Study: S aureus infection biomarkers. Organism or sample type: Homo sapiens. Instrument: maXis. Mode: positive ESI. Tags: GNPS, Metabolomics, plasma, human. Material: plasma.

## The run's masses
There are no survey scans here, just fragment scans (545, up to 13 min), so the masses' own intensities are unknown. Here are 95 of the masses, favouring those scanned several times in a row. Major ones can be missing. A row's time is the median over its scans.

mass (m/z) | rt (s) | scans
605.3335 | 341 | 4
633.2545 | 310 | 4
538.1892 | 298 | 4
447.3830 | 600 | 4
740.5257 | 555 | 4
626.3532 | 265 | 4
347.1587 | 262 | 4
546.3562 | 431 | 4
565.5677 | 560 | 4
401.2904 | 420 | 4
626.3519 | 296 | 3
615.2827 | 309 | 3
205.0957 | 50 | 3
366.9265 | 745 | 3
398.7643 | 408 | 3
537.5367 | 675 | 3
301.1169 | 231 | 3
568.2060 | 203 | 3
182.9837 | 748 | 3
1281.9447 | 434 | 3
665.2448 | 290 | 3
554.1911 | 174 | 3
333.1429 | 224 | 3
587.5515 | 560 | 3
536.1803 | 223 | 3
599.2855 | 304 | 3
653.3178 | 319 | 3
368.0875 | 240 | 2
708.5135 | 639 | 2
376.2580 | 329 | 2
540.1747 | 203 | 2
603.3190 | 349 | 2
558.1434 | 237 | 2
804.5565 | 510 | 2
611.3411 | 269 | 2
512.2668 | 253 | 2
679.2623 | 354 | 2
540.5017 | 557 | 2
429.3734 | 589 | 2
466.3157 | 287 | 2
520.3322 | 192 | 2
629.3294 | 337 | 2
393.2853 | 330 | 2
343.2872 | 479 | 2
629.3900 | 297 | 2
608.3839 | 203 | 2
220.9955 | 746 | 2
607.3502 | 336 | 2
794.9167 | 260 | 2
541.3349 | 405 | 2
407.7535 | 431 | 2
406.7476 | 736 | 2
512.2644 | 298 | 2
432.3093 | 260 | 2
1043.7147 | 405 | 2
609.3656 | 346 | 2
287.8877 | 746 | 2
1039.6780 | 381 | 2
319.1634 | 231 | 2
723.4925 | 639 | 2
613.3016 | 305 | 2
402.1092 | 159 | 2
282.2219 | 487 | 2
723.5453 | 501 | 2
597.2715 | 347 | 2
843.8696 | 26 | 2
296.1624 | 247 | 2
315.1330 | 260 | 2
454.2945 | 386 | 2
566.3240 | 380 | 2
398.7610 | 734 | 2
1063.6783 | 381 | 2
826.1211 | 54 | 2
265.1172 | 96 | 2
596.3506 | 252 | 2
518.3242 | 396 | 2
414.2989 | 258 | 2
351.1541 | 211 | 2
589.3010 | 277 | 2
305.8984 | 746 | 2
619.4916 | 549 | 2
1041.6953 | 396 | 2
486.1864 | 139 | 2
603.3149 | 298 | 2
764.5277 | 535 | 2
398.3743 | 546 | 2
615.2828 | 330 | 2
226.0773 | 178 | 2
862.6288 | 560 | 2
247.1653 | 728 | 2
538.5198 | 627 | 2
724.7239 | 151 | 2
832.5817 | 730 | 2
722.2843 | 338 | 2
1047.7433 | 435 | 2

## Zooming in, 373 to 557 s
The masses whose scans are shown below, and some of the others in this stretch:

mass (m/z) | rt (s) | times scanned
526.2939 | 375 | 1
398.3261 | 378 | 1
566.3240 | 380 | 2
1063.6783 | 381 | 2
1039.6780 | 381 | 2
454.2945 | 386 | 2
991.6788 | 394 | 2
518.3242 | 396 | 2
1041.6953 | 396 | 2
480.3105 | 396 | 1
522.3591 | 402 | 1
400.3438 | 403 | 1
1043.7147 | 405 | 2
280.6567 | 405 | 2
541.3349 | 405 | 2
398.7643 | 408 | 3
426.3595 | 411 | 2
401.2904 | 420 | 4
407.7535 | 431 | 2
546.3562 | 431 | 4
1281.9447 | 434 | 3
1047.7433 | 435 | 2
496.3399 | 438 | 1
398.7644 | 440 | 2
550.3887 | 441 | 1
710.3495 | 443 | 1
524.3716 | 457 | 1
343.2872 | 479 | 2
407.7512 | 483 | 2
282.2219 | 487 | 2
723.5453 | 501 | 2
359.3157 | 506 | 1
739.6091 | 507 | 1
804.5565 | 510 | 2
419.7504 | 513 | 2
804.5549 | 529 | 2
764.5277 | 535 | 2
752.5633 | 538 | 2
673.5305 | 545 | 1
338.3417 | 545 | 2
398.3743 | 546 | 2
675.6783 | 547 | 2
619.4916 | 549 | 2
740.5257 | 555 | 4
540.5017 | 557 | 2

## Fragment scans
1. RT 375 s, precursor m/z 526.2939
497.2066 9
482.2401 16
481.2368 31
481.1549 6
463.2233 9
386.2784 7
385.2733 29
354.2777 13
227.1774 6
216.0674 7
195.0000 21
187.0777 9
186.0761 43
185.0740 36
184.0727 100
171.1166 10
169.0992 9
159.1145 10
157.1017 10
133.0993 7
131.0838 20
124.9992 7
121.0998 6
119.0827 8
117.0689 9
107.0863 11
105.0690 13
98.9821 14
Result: The ion is C27H45NO7P+. Class: Glycerophospholipids.
Assigned peaks: 98.9821 H4O4P+ | 105.0690 C8H9+ | 107.0863 C8H11+ | 117.0689 C9H9+ | 121.0998 C9H13+ | 124.9992 C2H6O4P+ | 131.0838 C10H11+ | 133.0993 C10H13+ | 157.1017 C12H13+ | 159.1145 C12H15+ | 171.1166 C13H15+ | 186.0761 C8H12NO4+ | 227.1774 C17H23+ | 385.2733 C25H37O3+ (C2H8NO4P lost) | 463.2233 C25H36O6P+ | 481.2368 C25H38O7P+ (C2H7N lost)

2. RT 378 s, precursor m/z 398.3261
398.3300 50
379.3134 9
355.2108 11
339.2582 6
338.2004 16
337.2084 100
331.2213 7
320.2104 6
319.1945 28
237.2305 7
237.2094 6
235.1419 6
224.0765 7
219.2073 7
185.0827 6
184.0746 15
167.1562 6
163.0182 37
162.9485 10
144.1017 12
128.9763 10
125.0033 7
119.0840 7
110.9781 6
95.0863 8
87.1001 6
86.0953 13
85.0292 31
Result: The ion is C23H44NO4+. A better scan would help confirm this.

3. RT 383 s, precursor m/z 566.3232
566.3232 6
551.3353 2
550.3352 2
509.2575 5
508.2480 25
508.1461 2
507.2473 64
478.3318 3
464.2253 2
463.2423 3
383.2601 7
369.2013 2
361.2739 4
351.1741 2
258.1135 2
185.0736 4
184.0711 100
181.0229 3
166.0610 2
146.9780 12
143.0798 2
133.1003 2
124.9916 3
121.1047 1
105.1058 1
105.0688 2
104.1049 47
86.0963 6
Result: The ion is C28H50NNaO7P+. Class: Glycerophospholipids.
Assigned peaks: 86.0963 C5H12N+ | 104.1049 C5H14NO+ | 361.2739 C23H37O3+ | 383.2601 C25H35O3+ | 507.2473 C25H41NaO7P+ (C3H9N lost) | 509.2575 C25H43NaO7P+ (C3H7N lost) | 566.3232 precursor

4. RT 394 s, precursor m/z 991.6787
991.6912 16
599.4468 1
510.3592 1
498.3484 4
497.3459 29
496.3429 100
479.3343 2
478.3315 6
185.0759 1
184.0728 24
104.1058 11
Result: The ion is C48H101N2O14P2+. Class: Glycerophospholipids.
Assigned peaks: 104.1058 C5H14NO+

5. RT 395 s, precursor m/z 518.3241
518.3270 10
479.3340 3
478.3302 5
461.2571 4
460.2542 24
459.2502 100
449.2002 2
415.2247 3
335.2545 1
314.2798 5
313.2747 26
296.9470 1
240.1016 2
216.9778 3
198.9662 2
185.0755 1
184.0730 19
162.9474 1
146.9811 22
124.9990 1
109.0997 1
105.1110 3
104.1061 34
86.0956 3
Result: Lipid LPC 16:0 (C24H50NO7P, [M+Na]+); chains and positions are not fixed.
Assigned peaks: 104.1061 C5H14NO+ | 146.9811 C2H5NaO4P+ | 459.2502 C21H41NaO7P+ (C3H9N lost) | 478.3302 C24H49NO6P+ (HNaO lost)

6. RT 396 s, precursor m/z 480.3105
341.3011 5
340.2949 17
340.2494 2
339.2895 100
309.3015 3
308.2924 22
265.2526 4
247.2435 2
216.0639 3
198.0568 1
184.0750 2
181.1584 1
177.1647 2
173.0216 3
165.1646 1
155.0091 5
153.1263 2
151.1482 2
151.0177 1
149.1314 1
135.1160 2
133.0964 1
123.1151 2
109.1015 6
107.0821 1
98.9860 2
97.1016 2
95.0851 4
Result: Likely formula C23H46NO7P ([M+H]+, ion C23H47NO7P+). Class: Glycerophospholipids.
Assigned peaks: 95.0851 C7H11+ | 109.1015 C8H13+ | 155.0091 C3H8O5P+ | 265.2526 C18H33O+ | 308.2924 C20H38NO+ (C3H9O6P lost) | 339.2895 C21H39O3+ (C2H8NO4P lost)

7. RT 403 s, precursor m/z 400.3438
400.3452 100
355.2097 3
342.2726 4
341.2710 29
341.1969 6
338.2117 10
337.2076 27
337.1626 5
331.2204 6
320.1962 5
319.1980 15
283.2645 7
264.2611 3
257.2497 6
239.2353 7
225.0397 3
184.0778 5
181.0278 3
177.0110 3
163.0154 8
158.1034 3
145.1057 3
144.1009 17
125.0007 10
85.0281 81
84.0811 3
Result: The ion is C23H46NO4+. Class: Fatty Acyls.
Assigned peaks: 85.0281 C4H5O2+ | 144.1009 C7H14NO2+ | 239.2353 C16H31O+ (C7H15NO3 lost) | 283.2645 C18H35O2+ (C5H11NO2 lost)

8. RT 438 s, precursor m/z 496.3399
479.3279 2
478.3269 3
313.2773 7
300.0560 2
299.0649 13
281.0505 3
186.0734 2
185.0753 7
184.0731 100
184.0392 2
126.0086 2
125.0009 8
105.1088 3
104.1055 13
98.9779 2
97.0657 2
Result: The ion is C24H51NO7P+. Class: Glycerophospholipids.
Assigned peaks: 104.1055 C5H14NO+ | 125.0009 C2H6O4P+

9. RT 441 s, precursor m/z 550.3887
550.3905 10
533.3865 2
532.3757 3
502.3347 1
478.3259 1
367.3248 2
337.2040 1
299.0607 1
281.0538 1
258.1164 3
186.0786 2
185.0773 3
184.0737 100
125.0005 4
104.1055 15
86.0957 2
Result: Lipid LPC 20:1 (C28H56NO7P, [M+H]+); chains and positions are not fixed.
Assigned peaks: 104.1055 C5H14NO+ | 125.0005 C2H6O4P+

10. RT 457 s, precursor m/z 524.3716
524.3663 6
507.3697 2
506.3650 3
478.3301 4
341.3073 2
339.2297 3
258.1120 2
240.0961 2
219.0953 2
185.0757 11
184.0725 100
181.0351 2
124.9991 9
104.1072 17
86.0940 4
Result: The ion is C26H55NO7P+. Class: Glycerophospholipids.
Assigned peaks: 104.1072 C5H14NO+ | 124.9991 C2H6O4P+ | 184.0725 C5H15NO4P+ | 524.3663 precursor

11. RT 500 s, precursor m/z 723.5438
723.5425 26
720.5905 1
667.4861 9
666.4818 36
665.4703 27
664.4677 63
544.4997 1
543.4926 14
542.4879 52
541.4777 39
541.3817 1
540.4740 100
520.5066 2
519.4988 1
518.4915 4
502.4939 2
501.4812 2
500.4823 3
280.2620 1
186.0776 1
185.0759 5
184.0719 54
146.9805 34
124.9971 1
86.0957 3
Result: Lipid SM 34:2;O2 (C39H77N2O6P, [M+Na]+); chains and positions are not fixed.
Assigned peaks: 664.4677 C36H68NNaO6P+ (C3H9N lost) | 666.4818 C36H70NNaO6P+ (C3H7N lost) | 723.5425 precursor

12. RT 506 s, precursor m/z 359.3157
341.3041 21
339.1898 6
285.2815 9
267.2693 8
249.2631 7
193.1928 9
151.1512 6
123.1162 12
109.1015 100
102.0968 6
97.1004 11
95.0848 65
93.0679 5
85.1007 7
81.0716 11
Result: Probably MG 18:0, C21H42O4, as [M+H]+.
Assigned peaks: 85.1007 C6H13+ | 93.0679 C7H9+ | 95.0848 C7H11+ | 97.1004 C7H13+ | 109.1015 C8H13+ | 123.1162 C9H15+ | 193.1928 C14H25+ | 267.2693 C18H35O+ (C3H8O3 lost) | 341.3041 C21H41O3+ (H2O lost)

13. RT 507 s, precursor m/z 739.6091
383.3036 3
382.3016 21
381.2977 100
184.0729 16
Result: Appears at about the same time as scan 12, and the two masses fit one molecule, C21H42O4, as [M+H]+ there and [2M+Na]+ here. That would make the ion C42H84NaO8+.

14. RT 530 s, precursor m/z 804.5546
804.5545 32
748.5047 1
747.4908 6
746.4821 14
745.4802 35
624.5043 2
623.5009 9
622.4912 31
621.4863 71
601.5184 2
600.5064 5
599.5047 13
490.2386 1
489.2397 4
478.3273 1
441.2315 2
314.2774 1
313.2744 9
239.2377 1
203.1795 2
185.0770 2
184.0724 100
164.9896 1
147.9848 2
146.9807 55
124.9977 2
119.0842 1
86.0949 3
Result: The ion is C44H80NNaO8P+. Class: Glycerophospholipids.
Assigned peaks: 146.9807 C2H5NaO4P+ | 313.2744 C19H37O3+ | 745.4802 C41H71NaO8P+ (C3H9N lost) | 747.4908 C41H73NaO8P+ (C3H7N lost) | 804.5545 precursor

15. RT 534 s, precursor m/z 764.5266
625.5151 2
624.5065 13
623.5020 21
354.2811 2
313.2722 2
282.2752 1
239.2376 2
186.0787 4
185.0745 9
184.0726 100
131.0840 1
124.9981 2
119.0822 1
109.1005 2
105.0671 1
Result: The ion is C43H75NO8P+. Class: Glycerophospholipids.
Assigned peaks: 623.5020 C41H67O4+ (C2H8NO4P lost) | 624.5065 C37H71NO4P+ (C6H4O4 lost)

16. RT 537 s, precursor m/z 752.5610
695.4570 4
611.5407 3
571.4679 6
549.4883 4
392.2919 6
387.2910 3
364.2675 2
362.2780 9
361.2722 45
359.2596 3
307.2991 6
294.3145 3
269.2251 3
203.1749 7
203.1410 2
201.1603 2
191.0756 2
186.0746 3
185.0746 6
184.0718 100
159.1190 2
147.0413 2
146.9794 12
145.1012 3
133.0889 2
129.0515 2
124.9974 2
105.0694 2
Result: The ion is C43H79NO7P+. Class: Glycerophospholipids.
Assigned peaks: 184.0718 C5H15NO4P+ | 307.2991 C21H39O+ | 361.2722 C23H37O3+ | 571.4679 C37H63O4+ (C6H16NO3P lost)

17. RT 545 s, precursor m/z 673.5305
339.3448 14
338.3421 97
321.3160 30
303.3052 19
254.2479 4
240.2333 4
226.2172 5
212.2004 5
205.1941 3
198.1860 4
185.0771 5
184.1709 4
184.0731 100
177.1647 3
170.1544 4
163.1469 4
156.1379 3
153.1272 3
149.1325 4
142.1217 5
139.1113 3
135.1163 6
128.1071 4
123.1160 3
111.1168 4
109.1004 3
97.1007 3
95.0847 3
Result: Tentative composition C37H74N2O6P+.
Assigned peaks: 135.1163 C10H15+ | 142.1217 C8H16NO+ | 212.2004 C13H26NO+ | 226.2172 C14H28NO+ | 303.3052 C22H39+ | 321.3160 C22H41O+ | 338.3421 C22H44NO+

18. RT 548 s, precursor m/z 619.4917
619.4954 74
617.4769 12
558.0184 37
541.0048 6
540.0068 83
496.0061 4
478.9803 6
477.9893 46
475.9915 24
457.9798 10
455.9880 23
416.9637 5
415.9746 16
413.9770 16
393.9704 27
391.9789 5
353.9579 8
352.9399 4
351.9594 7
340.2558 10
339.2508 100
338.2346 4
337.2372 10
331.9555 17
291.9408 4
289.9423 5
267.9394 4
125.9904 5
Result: Tentative composition C36H68NaO6+. Another ion of the same compound would help confirm this. Some main peaks are unassigned, so the spectrum may be mixed.

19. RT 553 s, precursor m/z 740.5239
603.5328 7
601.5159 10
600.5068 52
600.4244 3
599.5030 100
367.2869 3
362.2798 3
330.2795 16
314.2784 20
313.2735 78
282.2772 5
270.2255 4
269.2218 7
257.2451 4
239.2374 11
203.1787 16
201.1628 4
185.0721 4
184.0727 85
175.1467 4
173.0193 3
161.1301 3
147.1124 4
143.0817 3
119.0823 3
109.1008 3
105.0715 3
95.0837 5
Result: The ion is C41H75NO8P+. Class: Glycerophospholipids.
Assigned peaks: 95.0837 C7H11+ | 203.1787 C15H23+ | 239.2374 C16H31O+ | 257.2451 C16H33O2+ | 269.2218 C20H29+ | 282.2772 C18H36NO+ | 313.2735 C19H37O3+ | 330.2795 C22H36NO+ | 599.5030 C39H67O4+ (C2H8NO4P lost) | 600.5068 C35H71NO4P+ (C6H4O4 lost) | 601.5159 C39H69O4+ (C2H6NO4P lost) | 603.5328 C39H71O4+ (C2H4NO4P lost)

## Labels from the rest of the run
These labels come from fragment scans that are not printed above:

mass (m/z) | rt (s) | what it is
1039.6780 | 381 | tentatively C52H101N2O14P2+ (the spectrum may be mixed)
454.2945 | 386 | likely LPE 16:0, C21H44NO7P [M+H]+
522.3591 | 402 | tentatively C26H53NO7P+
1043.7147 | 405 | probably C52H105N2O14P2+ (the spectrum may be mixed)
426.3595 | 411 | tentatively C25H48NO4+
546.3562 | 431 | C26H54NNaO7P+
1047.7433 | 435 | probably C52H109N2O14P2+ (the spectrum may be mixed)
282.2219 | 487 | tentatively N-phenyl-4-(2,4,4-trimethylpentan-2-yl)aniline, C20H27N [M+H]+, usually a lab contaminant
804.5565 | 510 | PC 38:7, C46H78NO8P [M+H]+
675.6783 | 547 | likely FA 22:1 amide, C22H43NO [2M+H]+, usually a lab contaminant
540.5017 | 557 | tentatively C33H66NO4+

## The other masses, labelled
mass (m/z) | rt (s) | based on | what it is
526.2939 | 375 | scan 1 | C27H45NO7P+
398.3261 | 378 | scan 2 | probably C23H44NO4+
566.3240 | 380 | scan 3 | C28H50NNaO7P+
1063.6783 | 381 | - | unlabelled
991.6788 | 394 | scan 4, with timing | probably [2M+H]+ of the molecule that gives 518.3242 (LPC 16:0)
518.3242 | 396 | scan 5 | LPC 16:0, C24H50NO7P [M+Na]+
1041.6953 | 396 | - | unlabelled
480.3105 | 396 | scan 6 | probably C23H46NO7P [M+H]+
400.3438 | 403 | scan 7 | C23H46NO4+
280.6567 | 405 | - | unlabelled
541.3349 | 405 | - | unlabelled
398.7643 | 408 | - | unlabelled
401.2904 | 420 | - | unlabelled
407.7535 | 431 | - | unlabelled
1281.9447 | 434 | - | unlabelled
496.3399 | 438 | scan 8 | C24H51NO7P+
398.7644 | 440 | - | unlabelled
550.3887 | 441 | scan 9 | LPC 20:1, C28H56NO7P [M+H]+
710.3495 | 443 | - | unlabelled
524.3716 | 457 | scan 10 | C26H55NO7P+
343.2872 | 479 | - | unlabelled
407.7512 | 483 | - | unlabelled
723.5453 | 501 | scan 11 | SM 34:2;O2, C39H77N2O6P [M+Na]+
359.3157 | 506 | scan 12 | likely MG 18:0, C21H42O4 [M+H]+
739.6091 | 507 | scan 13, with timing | probably [2M+Na]+ of the molecule that gives 359.3157 (likely MG 18:0)
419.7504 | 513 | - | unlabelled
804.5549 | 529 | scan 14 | C44H80NNaO8P+
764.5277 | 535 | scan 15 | C43H75NO8P+
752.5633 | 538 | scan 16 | C43H79NO7P+
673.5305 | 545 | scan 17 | tentatively C37H74N2O6P+
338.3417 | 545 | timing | probably [M+H]+ of the molecule that gives 675.6783 (likely FA 22:1 amide), usually a lab contaminant
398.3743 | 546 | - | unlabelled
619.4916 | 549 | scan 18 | tentatively C36H68NaO6+ (the spectrum may be mixed)
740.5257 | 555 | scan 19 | C41H75NO8P+

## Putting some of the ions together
- At 396 s, 2 masses probably come from one molecule, LPC 16:0 (C24H50NO7P): 518.3242 [M+Na]+ and 991.6788 [2M+H]+.
- At 506 s, 2 masses probably come from one molecule, likely MG 18:0 (C21H42O4): 359.3157 [M+H]+ and 739.6091 [2M+Na]+.
- At 547 s, 2 masses probably come from one molecule, likely FA 22:1 amide (C22H43NO), usually a lab contaminant: 675.6783 [2M+H]+ and 338.3417 [M+H]+.